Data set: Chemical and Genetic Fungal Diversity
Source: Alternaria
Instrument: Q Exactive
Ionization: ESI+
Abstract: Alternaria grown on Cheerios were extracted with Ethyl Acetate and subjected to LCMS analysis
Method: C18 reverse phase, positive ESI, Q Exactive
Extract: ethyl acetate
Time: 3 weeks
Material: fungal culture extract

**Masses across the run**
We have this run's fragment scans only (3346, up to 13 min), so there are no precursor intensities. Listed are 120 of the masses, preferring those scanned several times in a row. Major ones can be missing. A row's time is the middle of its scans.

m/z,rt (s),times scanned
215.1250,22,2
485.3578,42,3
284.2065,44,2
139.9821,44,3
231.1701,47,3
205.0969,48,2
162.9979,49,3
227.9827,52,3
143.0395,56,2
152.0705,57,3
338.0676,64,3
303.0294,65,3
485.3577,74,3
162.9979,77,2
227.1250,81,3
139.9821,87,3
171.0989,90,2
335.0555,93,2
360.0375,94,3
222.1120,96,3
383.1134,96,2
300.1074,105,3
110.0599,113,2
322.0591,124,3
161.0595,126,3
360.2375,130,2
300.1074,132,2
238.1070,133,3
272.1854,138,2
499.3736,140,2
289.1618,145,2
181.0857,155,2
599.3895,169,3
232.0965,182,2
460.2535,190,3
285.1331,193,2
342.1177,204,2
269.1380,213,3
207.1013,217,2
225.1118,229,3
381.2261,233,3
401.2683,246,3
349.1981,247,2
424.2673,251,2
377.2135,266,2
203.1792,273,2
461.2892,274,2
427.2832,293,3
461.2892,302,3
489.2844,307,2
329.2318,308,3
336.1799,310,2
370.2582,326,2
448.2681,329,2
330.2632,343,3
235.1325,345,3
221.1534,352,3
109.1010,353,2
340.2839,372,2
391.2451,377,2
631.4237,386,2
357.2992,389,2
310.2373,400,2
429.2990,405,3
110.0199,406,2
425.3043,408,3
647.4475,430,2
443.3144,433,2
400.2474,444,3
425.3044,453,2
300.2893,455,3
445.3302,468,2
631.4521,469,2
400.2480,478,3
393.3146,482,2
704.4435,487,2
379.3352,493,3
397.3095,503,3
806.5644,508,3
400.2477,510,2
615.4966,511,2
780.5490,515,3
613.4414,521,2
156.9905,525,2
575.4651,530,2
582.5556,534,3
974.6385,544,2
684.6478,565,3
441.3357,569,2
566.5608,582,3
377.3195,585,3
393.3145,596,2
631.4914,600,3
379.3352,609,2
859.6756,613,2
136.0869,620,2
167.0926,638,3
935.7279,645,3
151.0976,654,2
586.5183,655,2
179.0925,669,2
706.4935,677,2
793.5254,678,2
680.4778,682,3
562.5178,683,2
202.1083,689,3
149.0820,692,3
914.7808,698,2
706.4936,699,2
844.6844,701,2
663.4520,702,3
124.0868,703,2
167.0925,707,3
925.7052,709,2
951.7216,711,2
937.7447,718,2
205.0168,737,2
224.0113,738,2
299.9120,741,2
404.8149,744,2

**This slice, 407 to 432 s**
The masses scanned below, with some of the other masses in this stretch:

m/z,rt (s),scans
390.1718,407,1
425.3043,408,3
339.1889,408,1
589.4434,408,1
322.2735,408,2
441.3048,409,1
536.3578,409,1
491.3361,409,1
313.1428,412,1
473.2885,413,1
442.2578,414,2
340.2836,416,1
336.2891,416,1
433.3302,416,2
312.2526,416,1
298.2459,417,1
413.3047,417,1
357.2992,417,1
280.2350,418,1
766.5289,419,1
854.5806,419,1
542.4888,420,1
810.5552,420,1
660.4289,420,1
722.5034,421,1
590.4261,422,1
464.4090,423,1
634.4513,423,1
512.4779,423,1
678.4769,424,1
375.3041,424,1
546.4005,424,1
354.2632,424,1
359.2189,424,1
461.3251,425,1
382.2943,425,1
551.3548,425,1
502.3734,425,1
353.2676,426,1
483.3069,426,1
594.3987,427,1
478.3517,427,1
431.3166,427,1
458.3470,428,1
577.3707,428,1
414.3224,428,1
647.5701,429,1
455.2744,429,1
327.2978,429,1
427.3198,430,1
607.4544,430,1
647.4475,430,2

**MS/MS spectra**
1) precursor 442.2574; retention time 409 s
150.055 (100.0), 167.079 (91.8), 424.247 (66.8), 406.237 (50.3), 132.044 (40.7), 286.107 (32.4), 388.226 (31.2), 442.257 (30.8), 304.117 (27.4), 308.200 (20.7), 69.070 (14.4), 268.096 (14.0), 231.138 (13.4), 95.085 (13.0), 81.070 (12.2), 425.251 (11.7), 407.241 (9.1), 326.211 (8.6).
The ion is C26H36NO5+. (p = 0.98).
Annotated peaks: 69.070 C5H9+; 81.070 C6H9+; 95.085 C7H11+; 132.044 C8H6NO+; 150.055 C8H8NO2+; 231.138 C15H19O2+; 268.096 C16H14NO3+ (C10H22O2 lost); 286.107 C16H16NO4+ (C10H20O lost); 304.117 C16H18NO5+ (C10H18 lost); 308.200 C21H26NO+ (C5H10O4 lost); 326.211 C21H28NO2+ (C5H8O3 lost); 388.226 C26H30NO2+ (3 H2O lost); 406.237 C26H32NO3+ (2 H2O lost); 424.247 C26H34NO4+ (H2O lost); 442.257 precursor

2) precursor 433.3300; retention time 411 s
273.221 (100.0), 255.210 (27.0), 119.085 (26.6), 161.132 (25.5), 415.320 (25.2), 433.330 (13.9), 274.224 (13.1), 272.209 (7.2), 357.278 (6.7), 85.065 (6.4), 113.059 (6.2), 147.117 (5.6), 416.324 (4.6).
Tentatively Barbourgenin, CC1C2C(CC3C4CCC5CC(O)CCC5(C)C4CCC32C)OC12CCC(CO)CO2 or a related isomer (C27H44O4, [M+H]+). (p = 0.51).
Annotated peaks: 85.065 C5H9O+; 113.059 C6H9O2+; 119.085 C9H11+; 147.117 C11H15+; 161.132 C12H17+; 255.210 C19H27+ (C8H18O4 lost); 273.221 C19H29O+ (C8H16O3 lost); 357.278 C24H37O2+ (C3H8O2 lost); 415.320 C27H43O3+ (H2O lost); 433.330 precursor

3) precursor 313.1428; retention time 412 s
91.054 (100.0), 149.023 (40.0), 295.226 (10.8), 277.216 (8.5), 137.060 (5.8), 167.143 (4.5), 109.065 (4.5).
Likely Benzyl butyl phthalate, CCCCOC(=O)c1ccccc1C(=O)OCc1ccccc1 or a close isomer (C19H20O4, [M+H]+). (p = 0.90).
Annotated peaks: 91.054 C7H7+; 109.065 C7H9O+; 137.060 C8H9O2+ (C11H12O2 lost); 149.023 C8H5O3+ (C11H16O lost)

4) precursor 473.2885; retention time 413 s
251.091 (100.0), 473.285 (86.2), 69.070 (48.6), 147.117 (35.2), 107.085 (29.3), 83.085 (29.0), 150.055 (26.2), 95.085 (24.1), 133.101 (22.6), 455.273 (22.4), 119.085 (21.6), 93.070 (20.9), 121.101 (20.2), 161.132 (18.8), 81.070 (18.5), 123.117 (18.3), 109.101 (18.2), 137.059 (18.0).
Formula candidates: C28H41O6+, score 0.68. If C28H41O6+: fragments: 251.091 C13H15O5+, 161.132 C12H17+, 147.117 C11H15+, 137.059 C8H9O2+, 133.101 C10H13+, 123.117 C9H15+, 119.085 C9H11+, 109.101 C8H13+, 107.085 C8H11+, 95.085 C7H11+, 93.070 C7H9+, 83.085 C6H11+, 81.070 C6H9+, 69.070 C5H9+. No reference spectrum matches.

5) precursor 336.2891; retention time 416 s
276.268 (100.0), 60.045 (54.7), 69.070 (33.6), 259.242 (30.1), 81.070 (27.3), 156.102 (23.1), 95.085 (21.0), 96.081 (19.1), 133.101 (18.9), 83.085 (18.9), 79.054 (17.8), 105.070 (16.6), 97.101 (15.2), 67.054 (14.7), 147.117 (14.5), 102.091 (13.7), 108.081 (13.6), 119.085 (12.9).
The ion is C21H38NO2+. (p = 1.00).
Possible structures for C21H39NO3 [M+H-H2O]+ (probability): CCCCCCCCCCCCCC1=C(C(O)C(CO)NC(C)=O)C1 (13%); none of these (87%)
Annotated peaks: 60.045 C2H6NO+; 67.054 C5H7+; 69.070 C5H9+; 79.054 C6H7+; 81.070 C6H9+; 83.085 C6H11+; 95.085 C7H11+; 96.081 C6H10N+; 97.101 C7H13+; 102.091 C5H12NO+; 105.070 C8H9+; 108.081 C7H10N+; 119.085 C9H11+; 133.101 C10H13+; 147.117 C11H15+ (C10H23NO2 lost); 156.102 C8H14NO2+ (C13H24 lost); 259.242 C19H31+ (C2H7NO2 lost); 276.268 C19H34N+ (C2H4O2 lost)

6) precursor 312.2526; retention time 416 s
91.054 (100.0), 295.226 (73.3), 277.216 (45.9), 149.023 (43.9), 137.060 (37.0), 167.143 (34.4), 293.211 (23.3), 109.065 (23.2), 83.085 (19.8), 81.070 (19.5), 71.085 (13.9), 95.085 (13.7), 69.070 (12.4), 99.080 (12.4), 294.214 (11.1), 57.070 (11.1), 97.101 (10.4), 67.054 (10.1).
The ion is C18H34NO3+. (p = 1.00).
Annotated peaks: 57.070 C4H9+; 67.054 C5H7+; 69.070 C5H9+; 71.085 C5H11+; 81.070 C6H9+; 83.085 C6H11+; 91.054 C7H7+; 95.085 C7H11+; 97.101 C7H13+; 99.080 C6H11O+; 109.065 C7H9O+; 137.060 C8H9O2+; 167.143 C11H19O+ (C7H15NO2 lost); 277.216 C18H29O2+ (H2O + NH3 lost); 295.226 C18H31O3+ (NH3 lost)

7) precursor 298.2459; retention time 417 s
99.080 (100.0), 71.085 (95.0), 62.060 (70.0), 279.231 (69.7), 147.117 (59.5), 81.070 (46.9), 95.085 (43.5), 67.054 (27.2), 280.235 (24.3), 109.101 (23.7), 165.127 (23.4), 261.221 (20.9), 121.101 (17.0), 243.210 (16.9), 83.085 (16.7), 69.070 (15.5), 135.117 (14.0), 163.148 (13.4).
Ion formula probably C18H33O3+. The selected precursor is its M+1 isotope peak. (p = 0.84)

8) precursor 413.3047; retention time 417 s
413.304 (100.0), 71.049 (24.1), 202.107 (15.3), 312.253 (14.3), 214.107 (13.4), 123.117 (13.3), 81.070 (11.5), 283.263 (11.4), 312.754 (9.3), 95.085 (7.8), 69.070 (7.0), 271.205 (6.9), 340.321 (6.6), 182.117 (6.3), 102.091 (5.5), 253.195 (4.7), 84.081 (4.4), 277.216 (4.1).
Low-mass fragments fit 123.117 C9H15+, 102.091 C5H12NO+, 95.085 C7H11+, 84.081 C5H10N+, 81.070 C6H9+, 71.049 C4H7O+, 69.070 C5H9+. Often a marker: 84.081 (lysine or pipecolate immonium); isomers are possible. No formula scored well. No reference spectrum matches.

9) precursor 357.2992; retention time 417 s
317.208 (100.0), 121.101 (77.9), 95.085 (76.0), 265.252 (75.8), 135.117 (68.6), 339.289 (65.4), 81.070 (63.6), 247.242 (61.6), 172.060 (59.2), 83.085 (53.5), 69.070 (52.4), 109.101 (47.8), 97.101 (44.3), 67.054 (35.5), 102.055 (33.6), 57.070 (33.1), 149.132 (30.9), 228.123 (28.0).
The ion is C21H41O4+. (p = 1.00). Likely class: Glycerolipids.
Annotated peaks: 57.070 C4H9+; 67.054 C5H7+; 69.070 C5H9+; 81.070 C6H9+; 83.085 C6H11+; 95.085 C7H11+; 97.101 C7H13+; 109.101 C8H13+; 135.117 C10H15+; 149.132 C11H17+; 247.242 C18H31+; 265.252 C18H33O+ (C3H8O3 lost); 339.289 C21H39O3+ (H2O lost)

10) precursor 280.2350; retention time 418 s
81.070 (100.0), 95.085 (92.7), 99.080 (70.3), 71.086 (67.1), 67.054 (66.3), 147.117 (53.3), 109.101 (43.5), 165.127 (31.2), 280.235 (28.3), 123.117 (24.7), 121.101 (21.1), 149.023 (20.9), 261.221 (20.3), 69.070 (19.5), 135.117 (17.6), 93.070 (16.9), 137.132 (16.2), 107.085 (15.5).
Ion formula probably C18H31O2+. The selected precursor is its M+1 isotope peak. (p = 0.79)

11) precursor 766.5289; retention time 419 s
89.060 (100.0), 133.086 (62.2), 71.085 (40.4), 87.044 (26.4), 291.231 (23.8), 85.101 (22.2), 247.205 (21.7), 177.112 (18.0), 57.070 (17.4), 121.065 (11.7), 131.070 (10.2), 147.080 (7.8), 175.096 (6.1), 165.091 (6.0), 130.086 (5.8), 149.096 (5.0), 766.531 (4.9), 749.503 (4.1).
Tentatively CCCCCCCCCc1ccc(OCCOCCOCCOCCOCCOCCOCCOCCOCCOCCOCCOCCO)cc1 or a related isomer (C39H72O13, [M+NH4]+). (p = 0.52).
Possible structures for C39H72O13 [M+NH4]+ (probability): CCCCCCCCCc1ccc(OCCOCCOCCOCCOCCOCCOCCOCCOCCOCCOCCOCCO)cc1 (33%); CCCCCCC(C)(C)c1ccc(OCCOCCOCCOCCOCCOCCOCCOCCOCCOCCOCCOCCO)cc1 (4%); none of these (63%)
Annotated peaks: 57.070 C4H9+; 71.085 C5H11+; 85.101 C6H13+; 87.044 C4H7O2+; 89.060 C4H9O2+; 121.065 C8H9O+; 131.070 C6H11O3+; 133.086 C6H13O3+; 147.080 C10H11O+; 149.096 C10H13O+; 165.091 C10H13O2+; 175.096 C8H15O4+; 177.112 C8H17O4+; 247.205 C17H27O+; 291.231 C19H31O2+; 749.503 C39H73O13+ (NH3 lost); 766.531 precursor

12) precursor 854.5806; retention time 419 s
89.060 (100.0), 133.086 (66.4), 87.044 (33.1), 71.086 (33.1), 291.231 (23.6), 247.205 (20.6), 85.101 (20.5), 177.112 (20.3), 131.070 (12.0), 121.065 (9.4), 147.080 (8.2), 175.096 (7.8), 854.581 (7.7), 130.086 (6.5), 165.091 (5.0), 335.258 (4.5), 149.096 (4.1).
Tentatively CCCCCCCCCc1ccc(OCCOCCOCCOCCOCCOCCOCCOCCOCCOCCOCCOCCOCCOCCO)cc1 or a related isomer (C43H80O15, [M+NH4]+). (p = 0.52). Likely class: Phenol ethers.
Possible structures for C43H80O15 [M+NH4]+ (probability): CCCCCCCCCc1ccc(OCCOCCOCCOCCOCCOCCOCCOCCOCCOCCOCCOCCOCCOCCO)cc1 (33%); CCC(C)CCC(CC)c1ccc(OCCOCCOCCOCCOCCOCCOCCOCCOCCOCCOCCOCCOCCOCCO)cc1 (6%); CCCCCCC(C)(C)c1ccc(OCCOCCOCCOCCOCCOCCOCCOCCOCCOCCOCCOCCOCCOCCO)cc1 (4%); none of these (57%)
Annotated peaks: 71.086 C5H11+; 85.101 C6H13+; 87.044 C4H7O2+; 89.060 C4H9O2+; 121.065 C8H9O+; 131.070 C6H11O3+; 133.086 C6H13O3+; 147.080 C10H11O+; 149.096 C10H13O+; 165.091 C10H13O2+; 175.096 C8H15O4+; 177.112 C8H17O4+; 247.205 C17H27O+; 291.231 C19H31O2+; 335.258 C21H35O3+; 854.581 precursor

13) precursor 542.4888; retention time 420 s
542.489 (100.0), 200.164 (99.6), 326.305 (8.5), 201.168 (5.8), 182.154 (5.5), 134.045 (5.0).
Ion formula probably C31H64N3O4+. (p = 0.58).
Annotated peaks: 134.045 C4H8NO4+; 182.154 C11H20NO+; 200.164 C11H22NO2+; 326.305 C20H40NO2+; 542.489 precursor

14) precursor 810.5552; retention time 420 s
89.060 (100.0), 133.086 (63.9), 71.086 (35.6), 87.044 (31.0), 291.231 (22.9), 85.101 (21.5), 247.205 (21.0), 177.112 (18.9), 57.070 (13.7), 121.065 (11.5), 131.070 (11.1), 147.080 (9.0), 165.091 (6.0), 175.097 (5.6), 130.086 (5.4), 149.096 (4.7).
Tentatively CCCCCCCCCc1ccc(OCCOCCOCCOCCOCCOCCOCCOCCOCCOCCOCCOCCOCCO)cc1 or a related isomer (C41H76O14, [M+NH4]+). (p = 0.52).
Possible structures for C41H76O14 [M+NH4]+ (probability): CCCCCCCCCc1ccc(OCCOCCOCCOCCOCCOCCOCCOCCOCCOCCOCCOCCOCCO)cc1 (23%); CCCCCCC(C)(C)c1ccc(OCCOCCOCCOCCOCCOCCOCCOCCOCCOCCOCCOCCOCCO)cc1 (5%); CCC(C)CCC(CC)c1ccc(OCCOCCOCCOCCOCCOCCOCCOCCOCCOCCOCCOCCOCCO)cc1 (5%); CCCCCC(C)(CC)c1ccc(OCCOCCOCCOCCOCCOCCOCCOCCOCCOCCOCCOCCOCCO)cc1 (3%); none of these (64%)
Annotated peaks: 57.070 C4H9+; 71.086 C5H11+; 85.101 C6H13+; 87.044 C4H7O2+; 89.060 C4H9O2+; 121.065 C8H9O+; 131.070 C6H11O3+; 133.086 C6H13O3+; 147.080 C10H11O+; 149.096 C10H13O+; 165.091 C10H13O2+; 175.097 C8H15O4+; 177.112 C8H17O4+; 247.205 C17H27O+; 291.231 C19H31O2+

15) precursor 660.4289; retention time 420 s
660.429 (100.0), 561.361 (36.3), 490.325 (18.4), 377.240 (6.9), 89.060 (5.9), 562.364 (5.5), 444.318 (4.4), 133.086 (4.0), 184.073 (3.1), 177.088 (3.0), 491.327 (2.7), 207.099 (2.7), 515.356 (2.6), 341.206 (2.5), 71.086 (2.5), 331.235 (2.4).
Tentatively Isariin, CCCCCCCCCC1CC(=O)NCC(=O)NC(C(C)C)C(=O)NC(CC(C)C)C(=O)NC(C)C(=O)NC(C(C)C)C(=O)O1 or a related isomer (C33H59N5O7, [M+Na]+). (p = 0.52). Likely class: Peptidomimetics.
Possible structures for C33H59N5O7 [M+Na]+ (probability): Isariin, CCCCCCCCCC1CC(=O)NCC(=O)NC(C(C)C)C(=O)NC(CC(C)C)C(=O)NC(C)C(=O)NC(C(C)C)C(=O)O1 (16%); CCCCCCCC(C)C1CC(=O)NCC(=O)NC(C(C)C)C(=O)NC(CC(C)C)C(=O)NC(C)C(=O)NC(C(C)C)C(=O)O1 (in silico) (5%); CCCCCCCCCC1CC(=O)NCC(=O)NC(C(C)C)C(=O)NC(C(C)CC)C(=O)NC(C)C(=O)NC(C(C)C)C(=O)O1 (3%); none of these (76%)
Annotated peaks: 71.086 C5H11+; 177.088 C9H14NaO2+; 207.099 C10H16NaO3+; 331.235 C18H32N2NaO2+; 377.240 C19H34N2NaO4+; 490.325 C25H45N3NaO5+ (C8H14N2O2 lost); 515.356 C27H48N4NaO4+ (C6H11NO3 lost); 561.361 C28H50N4NaO6+ (C5H9NO lost); 660.429 precursor

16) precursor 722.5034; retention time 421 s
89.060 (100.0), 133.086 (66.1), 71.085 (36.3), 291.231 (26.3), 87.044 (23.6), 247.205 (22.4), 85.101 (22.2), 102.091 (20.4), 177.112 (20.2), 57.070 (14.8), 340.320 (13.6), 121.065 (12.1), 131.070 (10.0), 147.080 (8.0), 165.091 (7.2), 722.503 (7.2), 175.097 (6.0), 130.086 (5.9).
The ion is C37H72NO12+. (p = 0.98). Likely class: Phenol ethers.
Annotated peaks: 57.070 C4H9+; 71.085 C5H11+; 85.101 C6H13+; 87.044 C4H7O2+; 89.060 C4H9O2+; 121.065 C8H9O+; 131.070 C6H11O3+; 133.086 C6H13O3+; 147.080 C10H11O+; 165.091 C10H13O2+; 175.097 C8H15O4+; 177.112 C8H17O4+; 247.205 C17H27O+; 291.231 C19H31O2+; 340.320 C21H42NO2+; 722.503 precursor

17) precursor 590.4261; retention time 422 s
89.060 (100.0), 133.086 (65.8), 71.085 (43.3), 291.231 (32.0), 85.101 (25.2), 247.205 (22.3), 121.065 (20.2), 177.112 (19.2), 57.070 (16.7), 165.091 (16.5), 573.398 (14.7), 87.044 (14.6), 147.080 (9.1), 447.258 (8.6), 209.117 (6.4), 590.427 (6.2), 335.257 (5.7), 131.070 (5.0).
Tentatively CCCCCCCCCc1ccc(OCCOCCOCCOCCOCCOCCOCCOCCO)cc1 or a related isomer (C31H56O9, [M+NH4]+). (p = 0.52). Likely class: Phenol ethers.
Possible structures for C31H56O9 [M+NH4]+ (probability): CCCCCCCCCc1ccc(OCCOCCOCCOCCOCCOCCOCCOCCO)cc1 (30%); CCCCCCC(C)(C)c1ccc(OCCOCCOCCOCCOCCOCCOCCOCCO)cc1 (20%); none of these (50%)
Annotated peaks: 57.070 C4H9+; 71.085 C5H11+; 85.101 C6H13+; 87.044 C4H7O2+; 121.065 C8H9O+; 131.070 C6H11O3+; 147.080 C10H11O+; 165.091 C10H13O2+; 209.117 C12H17O3+; 247.205 C17H27O+; 291.231 C19H31O2+; 447.258 C22H39O9+ (C9H21N lost); 573.398 C31H57O9+ (NH3 lost); 590.427 precursor

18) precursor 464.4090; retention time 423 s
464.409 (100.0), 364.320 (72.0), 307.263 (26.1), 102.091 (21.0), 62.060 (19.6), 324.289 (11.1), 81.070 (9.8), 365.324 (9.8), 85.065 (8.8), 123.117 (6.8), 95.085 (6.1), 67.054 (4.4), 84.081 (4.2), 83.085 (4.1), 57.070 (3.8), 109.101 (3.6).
Likely formula C29H53NO3 ([M+H]+, ion C29H54NO3+). (p = 0.82). Likely class: Fatty Acyls.
Possible structures for C29H53NO3 [M+H]+ (probability): CCCCCC=CCC=CCCCCCCCC(=O)OCCN1C(C)(C)CC(O)CC1(C)C (in silico) (20%); none of these (80%)
Annotated peaks: 57.070 C4H9+; 62.060 C2H8NO+; 67.054 C5H7+; 81.070 C6H9+; 83.085 C6H11+; 84.081 C5H10N+; 85.065 C5H9O+; 95.085 C7H11+; 102.091 C5H12NO+; 109.101 C8H13+; 123.117 C9H15+; 307.263 C20H35O2+ (C9H19NO lost); 324.289 C20H38NO2+ (C9H16O lost); 364.320 C23H42NO2+ (C6H12O lost); 464.409 precursor

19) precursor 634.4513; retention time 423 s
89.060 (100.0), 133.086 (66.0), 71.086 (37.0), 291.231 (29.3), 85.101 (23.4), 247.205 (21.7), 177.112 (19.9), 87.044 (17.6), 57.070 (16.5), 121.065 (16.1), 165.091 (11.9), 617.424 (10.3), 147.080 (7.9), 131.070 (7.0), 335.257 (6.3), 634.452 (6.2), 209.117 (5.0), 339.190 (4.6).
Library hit: Nonoxynol-9; C33H60O10; [M+NH4]+; CCCCCCCCCc1ccc(OCCOCCOCCOCCOCCOCCOCCOCCOCCO)cc1. Class: Phenol ethers.
Annotated peaks: 57.070 C4H9+; 71.086 C5H11+; 85.101 C6H13+; 87.044 C4H7O2+; 89.060 C4H9O2+; 121.065 C8H9O+; 131.070 C6H11O3+; 133.086 C6H13O3+; 147.080 C10H11O+; 165.091 C10H13O2+; 177.112 C8H17O4+; 209.117 C12H17O3+; 247.205 C17H27O+; 291.231 C19H31O2+; 335.257 C21H35O3+; 617.424 C33H61O10+ (NH3 lost); 634.452 precursor

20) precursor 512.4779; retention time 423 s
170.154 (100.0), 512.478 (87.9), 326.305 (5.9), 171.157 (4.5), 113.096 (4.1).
Ion formula probably C30H62N3O3+. (p = 0.67).
Annotated peaks: 113.096 C7H13O+; 170.154 C10H20NO+; 326.305 C20H40NO2+ (C10H22N2O lost); 512.478 precursor

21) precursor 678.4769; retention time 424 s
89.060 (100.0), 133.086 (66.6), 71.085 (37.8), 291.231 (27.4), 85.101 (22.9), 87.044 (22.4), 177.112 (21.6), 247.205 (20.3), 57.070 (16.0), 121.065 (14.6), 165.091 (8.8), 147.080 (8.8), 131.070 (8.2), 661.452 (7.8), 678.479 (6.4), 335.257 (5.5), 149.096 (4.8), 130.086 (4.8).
Tentatively CCCCCCCCCc1ccc(OCCOCCOCCOCCOCCOCCOCCOCCOCCOCCO)cc1 or a related isomer (C35H64O11, [M+NH4]+). (p = 0.52).
Possible structures for C35H64O11 [M+NH4]+ (probability): CCCCCCCCCc1ccc(OCCOCCOCCOCCOCCOCCOCCOCCOCCOCCO)cc1 (18%); CCCCCCC(C)(C)c1ccc(OCCOCCOCCOCCOCCOCCOCCOCCOCCOCCO)cc1 (14%); CC(C)CC(C)CC(C)c1ccc(OCCOCCOCCOCCOCCOCCOCCOCCOCCOCCO)cc1 (6%); none of these (62%)
Annotated peaks: 57.070 C4H9+; 71.085 C5H11+; 85.101 C6H13+; 87.044 C4H7O2+; 89.060 C4H9O2+; 121.065 C8H9O+; 131.070 C6H11O3+; 133.086 C6H13O3+; 147.080 C10H11O+; 149.096 C10H13O+; 165.091 C10H13O2+; 177.112 C8H17O4+; 247.205 C17H27O+; 291.231 C19H31O2+; 335.257 C21H35O3+; 661.452 C35H65O11+ (NH3 lost); 678.479 precursor

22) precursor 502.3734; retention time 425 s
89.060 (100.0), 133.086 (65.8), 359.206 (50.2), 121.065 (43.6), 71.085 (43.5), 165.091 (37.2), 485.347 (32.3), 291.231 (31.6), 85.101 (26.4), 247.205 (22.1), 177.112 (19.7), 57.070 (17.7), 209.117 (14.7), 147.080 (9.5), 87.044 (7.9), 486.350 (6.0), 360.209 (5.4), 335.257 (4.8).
Likely formula C27H48O7 ([M+NH4]+, ion C27H52NO7+). (p = 0.98). Likely class: Benzene and substituted derivatives.
Possible structures for C27H48O7 [M+NH4]+ (probability): CCCCCCC(C)(C)c1ccc(OCCOCCOCCOCCOCCOCCO)cc1 (21%); CCCCCCCCCc1ccc(OCCOCCOCCOCCOCCOCCO)cc1 (14%); none of these (65%)
Annotated peaks: 57.070 C4H9+; 71.085 C5H11+; 85.101 C6H13+; 87.044 C4H7O2+; 121.065 C8H9O+; 147.080 C10H11O+; 165.091 C10H13O2+; 209.117 C12H17O3+; 247.205 C17H27O+; 359.206 C18H31O7+ (C9H21N lost); 485.347 C27H49O7+ (NH3 lost)

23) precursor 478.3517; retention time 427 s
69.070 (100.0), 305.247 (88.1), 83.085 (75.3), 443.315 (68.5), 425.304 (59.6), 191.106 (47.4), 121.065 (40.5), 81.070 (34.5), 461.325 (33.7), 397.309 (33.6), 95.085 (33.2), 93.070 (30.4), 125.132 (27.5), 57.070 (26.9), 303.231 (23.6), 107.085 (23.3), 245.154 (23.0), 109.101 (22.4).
The ion is C28H48NO5+. (p = 1.00).
Annotated peaks: 57.070 C4H9+; 69.070 C5H9+; 81.070 C6H9+; 83.085 C6H11+; 93.070 C7H9+; 95.085 C7H11+; 107.085 C8H11+; 109.101 C8H13+; 121.065 C8H9O+; 125.132 C9H17+; 191.106 C12H15O2+; 245.154 C16H21O2+; 303.231 C20H31O2+ (C8H17NO3 lost); 305.247 C20H33O2+ (C8H15NO3 lost); 397.309 C27H41O2+; 425.304 C28H41O3+ (2 H2O + NH3 lost); 443.315 C28H43O4+ (H2O + NH3 lost); 461.325 C28H45O5+ (NH3 lost)

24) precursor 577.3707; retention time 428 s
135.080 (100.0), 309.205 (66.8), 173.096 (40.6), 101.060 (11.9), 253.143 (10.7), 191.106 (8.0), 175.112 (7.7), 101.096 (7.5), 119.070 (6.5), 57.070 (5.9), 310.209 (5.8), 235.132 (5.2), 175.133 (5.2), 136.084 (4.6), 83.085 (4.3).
Likely formula C33H52O8 ([M+H]+, ion C33H53O8+). (p = 0.79).
Possible structures for C33H52O8 [M+H]+ (probability): CCCCOCCOCC(O)COc1ccc(C(C)(C)c2ccc(OCC(O)COCCOCCCC)cc2)cc1 (in silico) (17%); none of these (83%)
Annotated peaks: 57.070 C4H9+; 83.085 C6H11+; 101.060 C5H9O2+; 101.096 C6H13O+; 119.070 C5H11O3+; 135.080 C9H11O+; 173.096 C12H13O+; 175.112 C12H15O+; 175.133 C9H19O3+; 191.106 C12H15O2+; 235.132 C14H19O3+; 253.143 C14H21O4+; 309.205 C18H29O4+

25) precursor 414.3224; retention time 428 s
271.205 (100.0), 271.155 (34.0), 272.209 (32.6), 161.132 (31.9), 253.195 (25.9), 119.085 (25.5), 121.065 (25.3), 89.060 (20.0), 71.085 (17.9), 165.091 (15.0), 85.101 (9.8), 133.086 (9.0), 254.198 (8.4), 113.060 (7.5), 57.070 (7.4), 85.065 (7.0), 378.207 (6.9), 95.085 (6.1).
Low-mass fragments fit 161.132 C12H17+, 133.086 C6H13O3+, 121.065 C8H9O+, 119.085 C9H11+, 113.060 C6H9O2+, 95.085 C7H11+, 89.060 C4H9O2+, 85.101 C6H13+, 85.065 C5H9O+, 71.085 C5H11+, 57.070 C4H9+. Often a marker: 89.060 (polyethylene glycol unit); isomers are possible. No formula scored well. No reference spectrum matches.

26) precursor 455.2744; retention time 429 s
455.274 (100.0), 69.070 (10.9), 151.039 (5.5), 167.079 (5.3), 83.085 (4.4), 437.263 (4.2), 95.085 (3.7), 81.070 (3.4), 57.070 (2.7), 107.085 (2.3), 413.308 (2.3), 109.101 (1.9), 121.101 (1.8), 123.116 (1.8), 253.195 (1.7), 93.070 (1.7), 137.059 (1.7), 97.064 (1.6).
Likely formula C26H40O5 ([M+Na]+, ion C26H40NaO5+). (p = 0.95).
Annotated peaks: 57.070 C4H9+; 69.070 C5H9+; 81.070 C6H9+; 83.085 C6H11+; 93.070 C7H9+; 95.085 C7H11+; 97.064 C6H9O+; 107.085 C8H11+; 109.101 C8H13+; 123.116 C9H15+; 137.059 C8H9O2+; 151.039 C8H7O3+; 253.195 C19H25+; 455.274 precursor

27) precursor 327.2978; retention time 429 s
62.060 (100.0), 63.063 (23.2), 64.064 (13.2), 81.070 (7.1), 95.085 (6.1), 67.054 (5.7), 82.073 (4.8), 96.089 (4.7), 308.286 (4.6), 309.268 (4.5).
Low-mass fragments fit 95.085 C7H11+, 81.070 C6H9+, 67.054 C5H7+, 62.060 C2H8NO+. No formula scored well. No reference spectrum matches.

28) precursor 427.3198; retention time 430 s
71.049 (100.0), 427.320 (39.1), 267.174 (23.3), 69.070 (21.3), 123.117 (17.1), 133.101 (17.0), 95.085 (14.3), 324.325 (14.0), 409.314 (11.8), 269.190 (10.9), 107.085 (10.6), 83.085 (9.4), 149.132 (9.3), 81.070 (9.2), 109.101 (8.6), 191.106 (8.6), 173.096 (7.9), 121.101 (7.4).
Likely formula C28H42O3 ([M+H]+, ion C28H43O3+). (p = 0.76).
Annotated peaks: 69.070 C5H9+; 71.049 C4H7O+; 81.070 C6H9+; 83.085 C6H11+; 95.085 C7H11+; 107.085 C8H11+; 109.101 C8H13+; 123.117 C9H15+; 133.101 C10H13+; 149.132 C11H17+; 173.096 C12H13O+; 191.106 C12H15O2+; 267.174 C19H23O+ (C9H20O2 lost); 269.190 C19H25O+ (C9H18O2 lost); 427.320 precursor

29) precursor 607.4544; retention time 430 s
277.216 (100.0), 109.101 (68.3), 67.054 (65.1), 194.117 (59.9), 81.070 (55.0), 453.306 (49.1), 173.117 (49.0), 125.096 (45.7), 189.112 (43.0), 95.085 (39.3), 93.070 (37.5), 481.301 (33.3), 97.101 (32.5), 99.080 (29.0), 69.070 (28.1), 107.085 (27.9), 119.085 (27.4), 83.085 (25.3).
Ion formula probably C36H63O7+. This ion alone may not settle the call. (p = 0.74).
Annotated peaks: 67.054 C5H7+; 69.070 C5H9+; 81.070 C6H9+; 83.085 C6H11+; 93.070 C7H9+; 95.085 C7H11+; 97.101 C7H13+; 99.080 C6H11O+; 107.085 C8H11+; 109.101 C8H13+; 119.085 C9H11+; 125.096 C8H13O+; 173.117 C9H17O3+; 189.112 C9H17O4+; 277.216 C18H29O2+

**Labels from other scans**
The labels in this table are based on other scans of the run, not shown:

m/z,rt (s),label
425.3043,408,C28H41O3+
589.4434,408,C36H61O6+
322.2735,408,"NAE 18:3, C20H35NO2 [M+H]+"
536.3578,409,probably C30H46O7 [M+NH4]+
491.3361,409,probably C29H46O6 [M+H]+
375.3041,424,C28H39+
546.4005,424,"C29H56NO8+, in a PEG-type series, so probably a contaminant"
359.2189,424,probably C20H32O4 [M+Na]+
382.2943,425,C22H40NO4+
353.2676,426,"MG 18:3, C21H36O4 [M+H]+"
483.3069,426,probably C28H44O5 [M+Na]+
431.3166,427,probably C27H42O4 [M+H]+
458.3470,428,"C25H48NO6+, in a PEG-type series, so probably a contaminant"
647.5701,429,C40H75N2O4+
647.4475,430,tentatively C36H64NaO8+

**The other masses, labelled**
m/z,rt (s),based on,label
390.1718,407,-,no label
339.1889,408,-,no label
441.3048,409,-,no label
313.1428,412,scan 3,"likely Benzyl butyl phthalate or an isomer, C19H20O4 [M+H]+, usually a lab contaminant"
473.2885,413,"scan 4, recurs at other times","no label (perhaps background, or a peak's tail)"
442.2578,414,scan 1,C26H36NO5+
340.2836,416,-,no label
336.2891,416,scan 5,C21H38NO2+
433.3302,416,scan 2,"tentatively Barbourgenin or an isomer, C27H44O4 [M+H]+"
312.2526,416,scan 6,C18H34NO3+
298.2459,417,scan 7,perhaps an isotope peak of C18H33O3+
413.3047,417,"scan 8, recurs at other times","no label (perhaps background, or a peak's tail)"
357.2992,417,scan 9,C21H41O4+
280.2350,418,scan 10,perhaps an isotope peak of C18H31O2+
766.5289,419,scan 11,"tentatively CCCCCCCCCc1ccc(OCCOCCOCCOCCOCCOCCOCCOCCOCCOCCOCCOCCO)cc1 or an isomer, C39H72O13 [M+NH4]+, usually a lab contaminant"
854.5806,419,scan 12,"tentatively CCCCCCCCCc1ccc(OCCOCCOCCOCCOCCOCCOCCOCCOCCOCCOCCOCCOCCOCCO)cc1 or an isomer, C43H80O15 [M+NH4]+, usually a lab contaminant"
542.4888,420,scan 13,tentatively C31H64N3O4+
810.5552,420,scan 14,"tentatively CCCCCCCCCc1ccc(OCCOCCOCCOCCOCCOCCOCCOCCOCCOCCOCCOCCOCCO)cc1 or an isomer, C41H76O14 [M+NH4]+, usually a lab contaminant"
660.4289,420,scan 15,"tentatively Isariin or an isomer, C33H59N5O7 [M+Na]+"
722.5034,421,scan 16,"C37H72NO12+, in a PEG-type series, so probably a contaminant"
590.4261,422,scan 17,"tentatively CCCCCCCCCc1ccc(OCCOCCOCCOCCOCCOCCOCCOCCO)cc1 or an isomer, C31H56O9 [M+NH4]+, usually a lab contaminant"
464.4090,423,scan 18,probably C29H53NO3 [M+H]+
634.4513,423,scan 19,"putatively Nonoxynol-9, C33H60O10 [M+NH4]+, usually a lab contaminant"
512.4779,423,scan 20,tentatively C30H62N3O3+
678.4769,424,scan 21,"tentatively CCCCCCCCCc1ccc(OCCOCCOCCOCCOCCOCCOCCOCCOCCOCCO)cc1 or an isomer, C35H64O11 [M+NH4]+, usually a lab contaminant"
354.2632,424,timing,probably [M+NH4]+ of the molecule that gives 359.2189 (C20H32O4)
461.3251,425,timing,probably [M+H]+ of the molecule that gives 483.3069 (C28H44O5)
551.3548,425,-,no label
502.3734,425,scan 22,"probably C27H48O7 [M+NH4]+, in a PEG-type series, so probably a contaminant"
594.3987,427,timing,probably [M+NH4]+ of the molecule that gives 577.3707 (C33H52O8)
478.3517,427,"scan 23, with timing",probably [M+NH4]+ of the molecule that gives 483.3069 (C28H44O5)
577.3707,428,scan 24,probably C33H52O8 [M+H]+
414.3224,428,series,"likely an ethoxylated polymer, in a series 44.026 Da apart in neutral mass"
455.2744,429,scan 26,probably C26H40O5 [M+Na]+
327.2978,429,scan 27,no label
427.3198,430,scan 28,probably C28H42O3 [M+H]+
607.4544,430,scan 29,tentatively C36H63O7+

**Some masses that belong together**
- At 424 s, 2 masses probably come from one molecule, C20H32O4: 359.2189 [M+Na]+ and 354.2632 [M+NH4]+.
- At 426 s, 3 masses probably come from one molecule, C28H44O5: 483.3069 [M+Na]+, 461.3251 [M+H]+ and 478.3517 [M+NH4]+.
- At 428 s, 2 masses probably come from one molecule, C33H52O8: 577.3707 [M+H]+ and 594.3987 [M+NH4]+.